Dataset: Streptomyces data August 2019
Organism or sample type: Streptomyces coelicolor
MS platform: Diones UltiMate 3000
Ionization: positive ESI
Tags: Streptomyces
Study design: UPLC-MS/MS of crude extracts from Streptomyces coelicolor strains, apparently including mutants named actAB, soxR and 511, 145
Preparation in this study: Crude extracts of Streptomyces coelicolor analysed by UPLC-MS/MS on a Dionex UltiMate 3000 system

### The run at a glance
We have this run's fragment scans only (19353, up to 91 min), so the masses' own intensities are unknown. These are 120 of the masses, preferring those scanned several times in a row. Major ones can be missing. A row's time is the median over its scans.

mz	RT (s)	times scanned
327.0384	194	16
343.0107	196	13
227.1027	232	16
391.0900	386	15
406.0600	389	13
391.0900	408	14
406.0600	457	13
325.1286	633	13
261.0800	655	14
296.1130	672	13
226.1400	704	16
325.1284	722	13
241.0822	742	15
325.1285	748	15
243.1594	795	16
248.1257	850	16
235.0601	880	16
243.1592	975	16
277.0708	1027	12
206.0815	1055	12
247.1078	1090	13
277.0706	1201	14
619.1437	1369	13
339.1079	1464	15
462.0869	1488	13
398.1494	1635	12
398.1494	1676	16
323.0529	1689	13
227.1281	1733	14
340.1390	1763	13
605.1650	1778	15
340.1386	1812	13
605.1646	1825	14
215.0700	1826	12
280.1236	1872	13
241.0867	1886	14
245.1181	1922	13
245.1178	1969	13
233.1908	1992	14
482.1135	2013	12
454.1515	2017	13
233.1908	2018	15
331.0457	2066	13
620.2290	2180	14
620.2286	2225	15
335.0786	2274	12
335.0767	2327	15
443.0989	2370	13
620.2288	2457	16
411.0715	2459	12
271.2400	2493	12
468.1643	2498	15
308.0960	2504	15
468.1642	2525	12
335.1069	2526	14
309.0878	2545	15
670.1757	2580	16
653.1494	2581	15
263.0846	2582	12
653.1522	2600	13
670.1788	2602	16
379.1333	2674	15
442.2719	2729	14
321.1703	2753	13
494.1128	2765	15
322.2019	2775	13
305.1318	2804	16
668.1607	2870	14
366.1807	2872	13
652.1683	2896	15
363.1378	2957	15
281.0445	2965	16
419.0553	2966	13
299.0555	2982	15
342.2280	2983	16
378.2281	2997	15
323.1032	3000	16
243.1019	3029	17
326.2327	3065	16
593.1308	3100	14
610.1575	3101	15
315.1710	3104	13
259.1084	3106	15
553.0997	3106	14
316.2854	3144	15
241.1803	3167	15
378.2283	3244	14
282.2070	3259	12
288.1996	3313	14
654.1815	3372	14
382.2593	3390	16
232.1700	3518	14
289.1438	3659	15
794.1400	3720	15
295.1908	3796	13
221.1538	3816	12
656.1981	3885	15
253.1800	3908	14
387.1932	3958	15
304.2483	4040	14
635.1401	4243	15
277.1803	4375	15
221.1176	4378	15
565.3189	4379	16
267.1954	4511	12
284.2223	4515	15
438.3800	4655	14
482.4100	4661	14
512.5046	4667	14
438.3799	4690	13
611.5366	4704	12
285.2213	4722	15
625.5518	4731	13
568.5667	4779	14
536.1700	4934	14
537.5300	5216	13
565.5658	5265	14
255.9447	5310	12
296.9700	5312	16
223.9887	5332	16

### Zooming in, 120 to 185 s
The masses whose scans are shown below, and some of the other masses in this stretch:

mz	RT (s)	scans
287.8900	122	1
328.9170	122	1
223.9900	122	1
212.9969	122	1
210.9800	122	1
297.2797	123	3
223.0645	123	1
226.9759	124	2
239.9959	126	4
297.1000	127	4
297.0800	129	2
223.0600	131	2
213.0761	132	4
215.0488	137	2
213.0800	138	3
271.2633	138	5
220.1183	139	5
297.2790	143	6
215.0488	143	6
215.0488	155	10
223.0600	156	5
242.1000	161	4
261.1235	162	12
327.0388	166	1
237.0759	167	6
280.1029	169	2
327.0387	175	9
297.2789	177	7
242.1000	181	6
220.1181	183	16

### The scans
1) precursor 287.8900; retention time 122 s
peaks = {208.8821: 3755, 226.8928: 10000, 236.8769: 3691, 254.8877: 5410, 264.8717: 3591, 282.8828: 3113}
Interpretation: Likely inorganic or metal-containing ion. (p = 0.80)

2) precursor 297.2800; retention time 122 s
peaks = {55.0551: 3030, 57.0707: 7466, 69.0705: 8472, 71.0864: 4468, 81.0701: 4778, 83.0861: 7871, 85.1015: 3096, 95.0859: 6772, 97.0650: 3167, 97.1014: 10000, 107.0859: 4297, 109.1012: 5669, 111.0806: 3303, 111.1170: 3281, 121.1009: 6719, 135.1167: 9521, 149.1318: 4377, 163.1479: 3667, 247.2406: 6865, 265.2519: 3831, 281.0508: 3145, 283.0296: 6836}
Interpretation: A weak lead: FA 18:1 methyl ester, C19H36O2, [M+H]+. (p = 0.64).
Annotated peaks:
- m/z 55.0551 C4H7+
- m/z 57.0707 C4H9+
- m/z 69.0705 C5H9+
- m/z 71.0864 C5H11+
- m/z 81.0701 C6H9+
- m/z 83.0861 C6H11+
- m/z 85.1015 C6H13+
- m/z 95.0859 C7H11+
- m/z 97.0650 C6H9O+
- m/z 97.1014 C7H13+
- m/z 107.0859 C8H11+
- m/z 109.1012 C8H13+
- m/z 111.0806 C7H11O+
- m/z 111.1170 C8H15+
- m/z 121.1009 C9H13+
- m/z 135.1167 C10H15+
- m/z 149.1318 C11H17+
- m/z 163.1479 C12H19+
- m/z 247.2406 C18H31+
- m/z 265.2519 C18H33O+ (loss of CH4O)

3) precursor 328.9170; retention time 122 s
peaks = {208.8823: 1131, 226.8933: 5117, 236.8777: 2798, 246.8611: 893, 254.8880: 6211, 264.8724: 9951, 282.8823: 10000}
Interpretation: Likely inorganic or metal-containing ion. (p = 0.80)

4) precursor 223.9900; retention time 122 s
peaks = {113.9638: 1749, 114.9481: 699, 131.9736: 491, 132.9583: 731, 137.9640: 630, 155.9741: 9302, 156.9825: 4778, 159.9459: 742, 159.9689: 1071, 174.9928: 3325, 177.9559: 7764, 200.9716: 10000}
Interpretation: Likely inorganic or metal-containing ion. (p = 0.80)

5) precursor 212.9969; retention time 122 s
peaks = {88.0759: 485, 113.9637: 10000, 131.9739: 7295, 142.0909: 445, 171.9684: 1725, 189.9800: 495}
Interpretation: Likely inorganic or metal-containing ion. (p = 0.65)

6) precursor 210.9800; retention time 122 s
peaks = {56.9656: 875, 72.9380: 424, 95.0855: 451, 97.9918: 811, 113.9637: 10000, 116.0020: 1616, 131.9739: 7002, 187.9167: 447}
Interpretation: Likely inorganic or metal-containing ion. (p = 0.80)

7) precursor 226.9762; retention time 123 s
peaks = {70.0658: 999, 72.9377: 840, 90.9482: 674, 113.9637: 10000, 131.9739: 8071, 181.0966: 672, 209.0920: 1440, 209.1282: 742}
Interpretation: Likely inorganic or metal-containing ion. (p = 0.80)

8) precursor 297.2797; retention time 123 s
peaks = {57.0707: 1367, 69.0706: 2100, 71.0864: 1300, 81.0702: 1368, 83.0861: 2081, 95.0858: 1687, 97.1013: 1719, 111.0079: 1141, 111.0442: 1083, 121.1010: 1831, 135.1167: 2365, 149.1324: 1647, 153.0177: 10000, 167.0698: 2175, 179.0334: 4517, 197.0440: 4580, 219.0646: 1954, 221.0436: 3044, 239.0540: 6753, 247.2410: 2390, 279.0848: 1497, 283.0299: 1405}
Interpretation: Tentative composition C19H37O2+. Much of the strong signal is not assigned to this ion.

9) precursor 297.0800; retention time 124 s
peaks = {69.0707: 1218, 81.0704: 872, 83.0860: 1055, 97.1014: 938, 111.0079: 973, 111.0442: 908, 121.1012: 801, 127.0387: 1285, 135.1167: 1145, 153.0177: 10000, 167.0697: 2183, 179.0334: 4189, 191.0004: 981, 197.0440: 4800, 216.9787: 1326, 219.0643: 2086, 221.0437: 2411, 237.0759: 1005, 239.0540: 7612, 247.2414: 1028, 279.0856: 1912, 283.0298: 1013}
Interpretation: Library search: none. No formula scored well. By mass alone: 135.1167 C10H15+, 121.1012 C9H13+, 111.0442 C6H7O2+, 111.0079 C5H3O3+, 97.1014 C7H13+, 83.0860 C6H11+, 81.0704 C6H9+, 69.0707 C5H9+.

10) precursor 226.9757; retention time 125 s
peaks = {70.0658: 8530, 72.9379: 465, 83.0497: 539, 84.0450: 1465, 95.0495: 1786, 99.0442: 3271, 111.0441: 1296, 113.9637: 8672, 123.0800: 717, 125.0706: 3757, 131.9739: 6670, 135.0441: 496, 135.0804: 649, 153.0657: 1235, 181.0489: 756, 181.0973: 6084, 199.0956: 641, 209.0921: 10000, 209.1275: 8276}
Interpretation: Likely inorganic or metal-containing ion. A better scan would help confirm this. (p = 0.78)

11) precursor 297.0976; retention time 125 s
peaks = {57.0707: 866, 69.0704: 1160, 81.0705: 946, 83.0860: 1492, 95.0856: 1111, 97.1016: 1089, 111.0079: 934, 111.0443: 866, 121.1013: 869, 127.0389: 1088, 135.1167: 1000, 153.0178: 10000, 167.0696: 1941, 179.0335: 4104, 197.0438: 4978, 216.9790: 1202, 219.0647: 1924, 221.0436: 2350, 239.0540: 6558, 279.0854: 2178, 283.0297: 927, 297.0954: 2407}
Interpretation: Level 4: C14H17O7+.
Annotated peaks:
- m/z 57.0707 C4H9+
- m/z 69.0704 C5H9+
- m/z 81.0705 C6H9+
- m/z 83.0860 C6H11+
- m/z 95.0856 C7H11+
- m/z 97.1016 C7H13+
- m/z 111.0079 C5H3O3+
- m/z 111.0443 C6H7O2+
- m/z 121.1013 C9H13+
- m/z 127.0389 C6H7O3+
- m/z 135.1167 C10H15+
- m/z 153.0178 C7H5O4+
- m/z 167.0696 C9H11O3+
- m/z 179.0335 C9H7O4+
- m/z 197.0438 C9H9O5+
- m/z 219.0647 C12H11O4+ (loss of C2H6O3)
- m/z 221.0436 C11H9O5+ (loss of C3H8O2)
- m/z 239.0540 C11H11O6+ (loss of C3H6O)
- m/z 279.0854 C14H15O6+ (loss of H2O)
- m/z 297.0954 C14H17O7+ (precursor)

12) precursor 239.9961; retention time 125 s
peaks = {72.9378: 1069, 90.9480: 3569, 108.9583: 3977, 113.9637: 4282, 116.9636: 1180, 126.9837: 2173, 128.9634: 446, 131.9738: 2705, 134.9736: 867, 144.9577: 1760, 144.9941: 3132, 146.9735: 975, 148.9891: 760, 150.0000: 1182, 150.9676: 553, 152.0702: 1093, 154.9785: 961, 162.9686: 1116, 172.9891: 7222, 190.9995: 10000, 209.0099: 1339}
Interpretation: Likely iron adduct ion: FeC8H10NO4+. (p = 0.93)

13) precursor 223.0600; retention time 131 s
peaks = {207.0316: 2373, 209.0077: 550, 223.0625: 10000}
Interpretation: Likely siloxane background ion. (p = 0.95)

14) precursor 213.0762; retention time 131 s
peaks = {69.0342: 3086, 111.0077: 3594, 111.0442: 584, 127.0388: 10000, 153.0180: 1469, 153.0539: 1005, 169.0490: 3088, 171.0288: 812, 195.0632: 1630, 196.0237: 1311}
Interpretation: C10H13O5+; most likely C10H12O5 as [M+H]+. No structure assigned. (p = 0.99).
Candidates for C10H12O5 [M+H]+, with the chance of each:
- CC(O)CC(=O)Cc1cc(O)cc(=O)o1 (in silico), p=0.14
- not listed, p=0.86
Annotated peaks:
- m/z 69.0342 C4H5O+
- m/z 111.0077 C5H3O3+
- m/z 111.0442 C6H7O2+
- m/z 127.0388 C6H7O3+ (loss of C4H6O2)
- m/z 153.0180 C7H5O4+ (loss of C3H8O)
- m/z 153.0539 C8H9O3+ (loss of C2H4O2)
- m/z 169.0490 C8H9O4+ (loss of C2H4O)
- m/z 171.0288 C7H7O5+ (loss of C3H6)

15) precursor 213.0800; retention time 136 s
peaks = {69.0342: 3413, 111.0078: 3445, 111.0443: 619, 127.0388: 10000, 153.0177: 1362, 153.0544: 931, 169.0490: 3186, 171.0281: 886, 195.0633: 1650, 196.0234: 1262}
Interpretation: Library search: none. No formula scored well. By mass alone: 69.0342 C4H5O+.

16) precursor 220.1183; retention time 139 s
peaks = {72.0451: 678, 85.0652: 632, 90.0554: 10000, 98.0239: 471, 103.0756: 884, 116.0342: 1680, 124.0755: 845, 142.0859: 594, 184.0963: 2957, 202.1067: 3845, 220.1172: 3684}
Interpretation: C9H17NO5, seen as [M+H]+. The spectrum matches pantothenic acid, OCC(C)(C)C(O)C(=O)NCCC(=O)O (MSI level 2).
Annotated peaks:
- m/z 72.0451 C3H6NO+
- m/z 85.0652 C5H9O+
- m/z 90.0554 C3H8NO2+
- m/z 98.0239 C4H4NO2+
- m/z 103.0756 C5H11O2+ (piece *C(O)C(C)(C)CO)
- m/z 116.0342 C4H6NO3+ (piece *C(=O)NCCC(=O)O)
- m/z 124.0755 C7H10NO+
- m/z 142.0859 C7H12NO2+ (loss of C2H6O3)
- m/z 184.0963 C9H14NO3+ (loss of 2 H2O)
- m/z 202.1067 C9H16NO4+ (loss of H2O)
- m/z 220.1172 C9H18NO5+ (precursor)

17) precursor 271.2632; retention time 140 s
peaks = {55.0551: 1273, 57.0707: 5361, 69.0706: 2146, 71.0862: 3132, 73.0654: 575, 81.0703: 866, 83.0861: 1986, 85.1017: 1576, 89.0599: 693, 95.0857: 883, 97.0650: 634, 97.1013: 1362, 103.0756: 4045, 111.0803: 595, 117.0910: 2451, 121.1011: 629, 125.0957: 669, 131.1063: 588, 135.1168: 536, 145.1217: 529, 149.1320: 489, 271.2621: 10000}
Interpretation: C17H35O2+; most likely C17H34O2 as [M+H]+. No structure assigned. (p = 0.99).
Candidates for C17H34O2 [M+H]+, with the chance of each:
- Methyl hexadecanoate, CCCCCCCCCCCCCCCC(=O)OC, p=0.38
- not listed, p=0.62
Annotated peaks:
- m/z 55.0551 C4H7+
- m/z 57.0707 C4H9+
- m/z 69.0706 C5H9+
- m/z 71.0862 C5H11+
- m/z 73.0654 C4H9O+
- m/z 81.0703 C6H9+
- m/z 83.0861 C6H11+
- m/z 85.1017 C6H13+
- m/z 95.0857 C7H11+
- m/z 97.0650 C6H9O+
- m/z 97.1013 C7H13+
- m/z 103.0756 C5H11O2+
- m/z 111.0803 C7H11O+
- m/z 117.0910 C6H13O2+
- m/z 121.1011 C9H13+
- m/z 125.0957 C8H13O+
- m/z 131.1063 C7H15O2+
- m/z 135.1168 C10H15+
- m/z 145.1217 C8H17O2+
- m/z 149.1320 C11H17+
- m/z 271.2621 C17H35O2+ (precursor)

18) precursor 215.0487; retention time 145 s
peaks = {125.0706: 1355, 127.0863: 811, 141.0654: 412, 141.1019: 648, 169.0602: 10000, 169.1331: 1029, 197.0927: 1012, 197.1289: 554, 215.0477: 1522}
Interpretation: Tentative composition C8H11N2O3S+. A better scan would help confirm this. (p = 0.88).
Annotated peaks:
- m/z 125.0706 C6H9N2O+ (loss of C2H2O2S)
- m/z 127.0863 C6H11N2O+ (loss of C2O2S)
- m/z 141.0654 C6H9N2O2+ (loss of C2H2OS)
- m/z 169.0602 C7H9N2O3+ (loss of CH2S)
- m/z 215.0477 C8H11N2O3S+ (precursor)

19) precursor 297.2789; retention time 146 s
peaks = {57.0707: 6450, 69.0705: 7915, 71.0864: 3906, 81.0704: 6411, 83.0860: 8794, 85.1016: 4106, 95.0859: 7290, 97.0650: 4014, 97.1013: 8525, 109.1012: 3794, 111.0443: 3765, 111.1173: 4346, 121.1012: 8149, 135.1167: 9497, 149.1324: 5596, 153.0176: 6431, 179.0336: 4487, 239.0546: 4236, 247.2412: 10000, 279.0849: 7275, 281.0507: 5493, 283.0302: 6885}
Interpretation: Ion formula C19H37O2+; adduct and structure open. (p = 1.00).
Annotated peaks:
- m/z 57.0707 C4H9+
- m/z 69.0705 C5H9+
- m/z 71.0864 C5H11+
- m/z 81.0704 C6H9+
- m/z 83.0860 C6H11+
- m/z 85.1016 C6H13+
- m/z 95.0859 C7H11+
- m/z 97.0650 C6H9O+
- m/z 97.1013 C7H13+
- m/z 109.1012 C8H13+
- m/z 111.1173 C8H15+
- m/z 121.1012 C9H13+
- m/z 135.1167 C10H15+
- m/z 149.1324 C11H17+
- m/z 247.2412 C18H31+

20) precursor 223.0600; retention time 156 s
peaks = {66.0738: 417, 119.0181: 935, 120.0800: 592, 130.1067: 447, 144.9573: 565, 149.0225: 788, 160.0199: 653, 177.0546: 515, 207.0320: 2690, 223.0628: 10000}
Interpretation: Likely magnesium adduct ion: MgC5H15N2O4S+. (p = 0.58)

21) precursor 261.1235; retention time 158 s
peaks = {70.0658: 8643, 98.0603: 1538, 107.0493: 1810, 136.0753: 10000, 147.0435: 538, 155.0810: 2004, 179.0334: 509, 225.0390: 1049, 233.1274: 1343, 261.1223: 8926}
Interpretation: [M+H]+ of cyclo(tyrosyl-prolyl) (C14H16N2O3); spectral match. C1CCC2C(O)=NC(Cc3ccc(O)cc3)C(=O)N12.
Annotated peaks:
- m/z 70.0658 C4H8N+ pyrrolinium (proline/pyrrolidine immonium)
- m/z 98.0603 C5H8NO+
- m/z 107.0493 C7H7O+ hydroxybenzyl
- m/z 136.0753 C8H10NO+ tyrosine immonium
- m/z 147.0435 C9H7O2+
- m/z 155.0810 C7H11N2O2+ (piece *C1N=C(O)C2CCCN2C1=O)
- m/z 233.1274 C13H17N2O2+ (loss of CO)
- m/z 261.1223 C14H17N2O3+ (precursor)

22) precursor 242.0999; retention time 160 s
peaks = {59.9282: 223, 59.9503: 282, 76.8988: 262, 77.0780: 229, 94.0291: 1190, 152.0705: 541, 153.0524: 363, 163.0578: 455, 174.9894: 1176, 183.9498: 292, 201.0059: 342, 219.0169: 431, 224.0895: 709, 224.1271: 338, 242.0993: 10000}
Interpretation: [M+Na]+ of C9H17NO5, probably pantothenic acid, CC(C)(CO)C(O)C(=O)NCCC(=O)O.

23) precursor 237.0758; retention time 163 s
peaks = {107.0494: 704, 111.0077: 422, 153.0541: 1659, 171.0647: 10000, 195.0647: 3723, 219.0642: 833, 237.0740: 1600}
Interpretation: C12H13O5+; most likely C12H12O5 as [M+H]+. No structure assigned. (p = 0.74).
Annotated peaks:
- m/z 107.0494 C7H7O+
- m/z 111.0077 C5H3O3+
- m/z 153.0541 C8H9O3+ (loss of C4H4O2)
- m/z 171.0647 C8H11O4+ (loss of C4H2O)
- m/z 195.0647 C10H11O4+ (loss of C2H2O)
- m/z 219.0642 C12H11O4+ (loss of H2O)
- m/z 237.0740 C12H13O5+ (precursor)

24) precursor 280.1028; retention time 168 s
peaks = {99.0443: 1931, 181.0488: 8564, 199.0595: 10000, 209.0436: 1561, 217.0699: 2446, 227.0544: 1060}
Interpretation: C10H18NO8+; most likely C10H14O8 as [M+NH4]+. No structure assigned. (p = 0.96).
Annotated peaks:
- m/z 99.0443 C5H7O2+
- m/z 181.0488 C9H9O4+
- m/z 199.0595 C9H11O5+
- m/z 209.0436 C10H9O5+
- m/z 217.0699 C9H13O6+ (loss of CH5NO2)
- m/z 227.0544 C10H11O6+ (loss of 2 H2O + NH3)

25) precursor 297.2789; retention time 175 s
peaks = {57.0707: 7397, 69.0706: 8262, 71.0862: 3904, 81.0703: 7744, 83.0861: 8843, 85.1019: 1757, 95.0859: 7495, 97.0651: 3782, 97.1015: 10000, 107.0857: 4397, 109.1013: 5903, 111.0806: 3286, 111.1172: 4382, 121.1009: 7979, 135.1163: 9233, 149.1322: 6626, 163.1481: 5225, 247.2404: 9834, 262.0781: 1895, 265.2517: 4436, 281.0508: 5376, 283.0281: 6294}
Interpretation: Ion formula C19H37O2+; adduct and structure open. (p = 1.00).
Annotated peaks:
- m/z 57.0707 C4H9+
- m/z 69.0706 C5H9+
- m/z 71.0862 C5H11+
- m/z 81.0703 C6H9+
- m/z 83.0861 C6H11+
- m/z 85.1019 C6H13+
- m/z 95.0859 C7H11+
- m/z 97.0651 C6H9O+
- m/z 97.1015 C7H13+
- m/z 107.0857 C8H11+
- m/z 109.1013 C8H13+
- m/z 111.0806 C7H11O+
- m/z 111.1172 C8H15+
- m/z 121.1009 C9H13+
- m/z 135.1163 C10H15+
- m/z 149.1322 C11H17+
- m/z 163.1481 C12H19+
- m/z 247.2404 C18H31+
- m/z 265.2517 C18H33O+ (loss of CH4O)

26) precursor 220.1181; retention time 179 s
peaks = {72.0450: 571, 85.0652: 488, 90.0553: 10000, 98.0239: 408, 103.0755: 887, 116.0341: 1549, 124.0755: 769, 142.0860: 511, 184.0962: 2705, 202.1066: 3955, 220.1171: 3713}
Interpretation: Putatively pantothenic acid (C9H17NO5, [M+H]+): CC(C)(CO)C(O)C(=O)NCCC(=O)O.
Annotated peaks:
- m/z 72.0450 C3H6NO+
- m/z 85.0652 C5H9O+
- m/z 90.0553 C3H8NO2+
- m/z 98.0239 C4H4NO2+
- m/z 103.0755 C5H11O2+ (piece *C(O)C(C)(C)CO)
- m/z 116.0341 C4H6NO3+ (piece *C(=O)NCCC(=O)O)
- m/z 124.0755 C7H10NO+
- m/z 142.0860 C7H12NO2+ (loss of C2H6O3)
- m/z 184.0962 C9H14NO3+ (loss of 2 H2O)
- m/z 202.1066 C9H16NO4+ (loss of H2O)
- m/z 220.1171 C9H18NO5+ (precursor)

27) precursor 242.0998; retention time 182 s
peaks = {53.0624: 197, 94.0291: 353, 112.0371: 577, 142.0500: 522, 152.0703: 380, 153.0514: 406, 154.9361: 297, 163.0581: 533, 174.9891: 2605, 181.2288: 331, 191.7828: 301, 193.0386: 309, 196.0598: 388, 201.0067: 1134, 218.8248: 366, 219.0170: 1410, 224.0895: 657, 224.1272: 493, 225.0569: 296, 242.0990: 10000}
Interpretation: Ion formula C9H17NNaO5+; adduct and structure open.

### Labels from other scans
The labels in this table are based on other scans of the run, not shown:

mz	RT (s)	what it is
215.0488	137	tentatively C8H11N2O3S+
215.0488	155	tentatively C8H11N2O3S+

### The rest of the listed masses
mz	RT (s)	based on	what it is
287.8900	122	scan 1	probably an inorganic or metal-containing ion
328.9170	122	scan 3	probably an inorganic or metal-containing ion
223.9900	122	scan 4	probably an inorganic or metal-containing ion
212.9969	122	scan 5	probably an inorganic or metal-containing ion
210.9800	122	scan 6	probably an inorganic or metal-containing ion
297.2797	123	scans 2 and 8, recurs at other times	tentatively FA 18:1 methyl ester, C19H36O2 [M+H]+ (perhaps background, or a peak's tail)
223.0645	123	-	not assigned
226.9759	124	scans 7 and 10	probably an inorganic or metal-containing ion
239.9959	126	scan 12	probably an iron adduct ion
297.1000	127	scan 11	C14H17O7+
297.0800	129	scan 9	not assigned
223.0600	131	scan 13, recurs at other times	probably a siloxane background ion (perhaps background, or a peak's tail)
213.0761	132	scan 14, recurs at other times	probably C10H12O5 [M+H]+ (perhaps background, or a peak's tail)
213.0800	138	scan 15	not assigned
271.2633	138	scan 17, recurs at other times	probably C17H34O2 [M+H]+ (perhaps background, or a peak's tail)
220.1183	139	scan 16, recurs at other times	putatively pantothenic acid, C9H17NO5 [M+H]+ (perhaps background, or a peak's tail)
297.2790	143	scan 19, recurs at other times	C19H37O2+ (perhaps background, or a peak's tail)
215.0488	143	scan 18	tentatively C8H11N2O3S+
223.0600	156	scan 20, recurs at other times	probably a magnesium adduct ion (perhaps background, or a peak's tail)
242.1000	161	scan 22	likely pantothenic acid, C9H17NO5 [M+Na]+
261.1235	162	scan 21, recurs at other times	putatively cyclo(tyrosyl-prolyl), C14H16N2O3 [M+H]+ (perhaps background, or a peak's tail)
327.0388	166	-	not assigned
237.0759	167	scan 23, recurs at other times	probably C12H12O5 [M+H]+ (perhaps background, or a peak's tail)
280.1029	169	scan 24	probably C10H14O8 [M+NH4]+
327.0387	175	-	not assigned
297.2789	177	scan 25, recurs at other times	C19H37O2+ (perhaps background, or a peak's tail)
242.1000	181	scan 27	probably C9H17NNaO5+
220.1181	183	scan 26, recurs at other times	putatively pantothenic acid, C9H17NO5 [M+H]+ (perhaps background, or a peak's tail)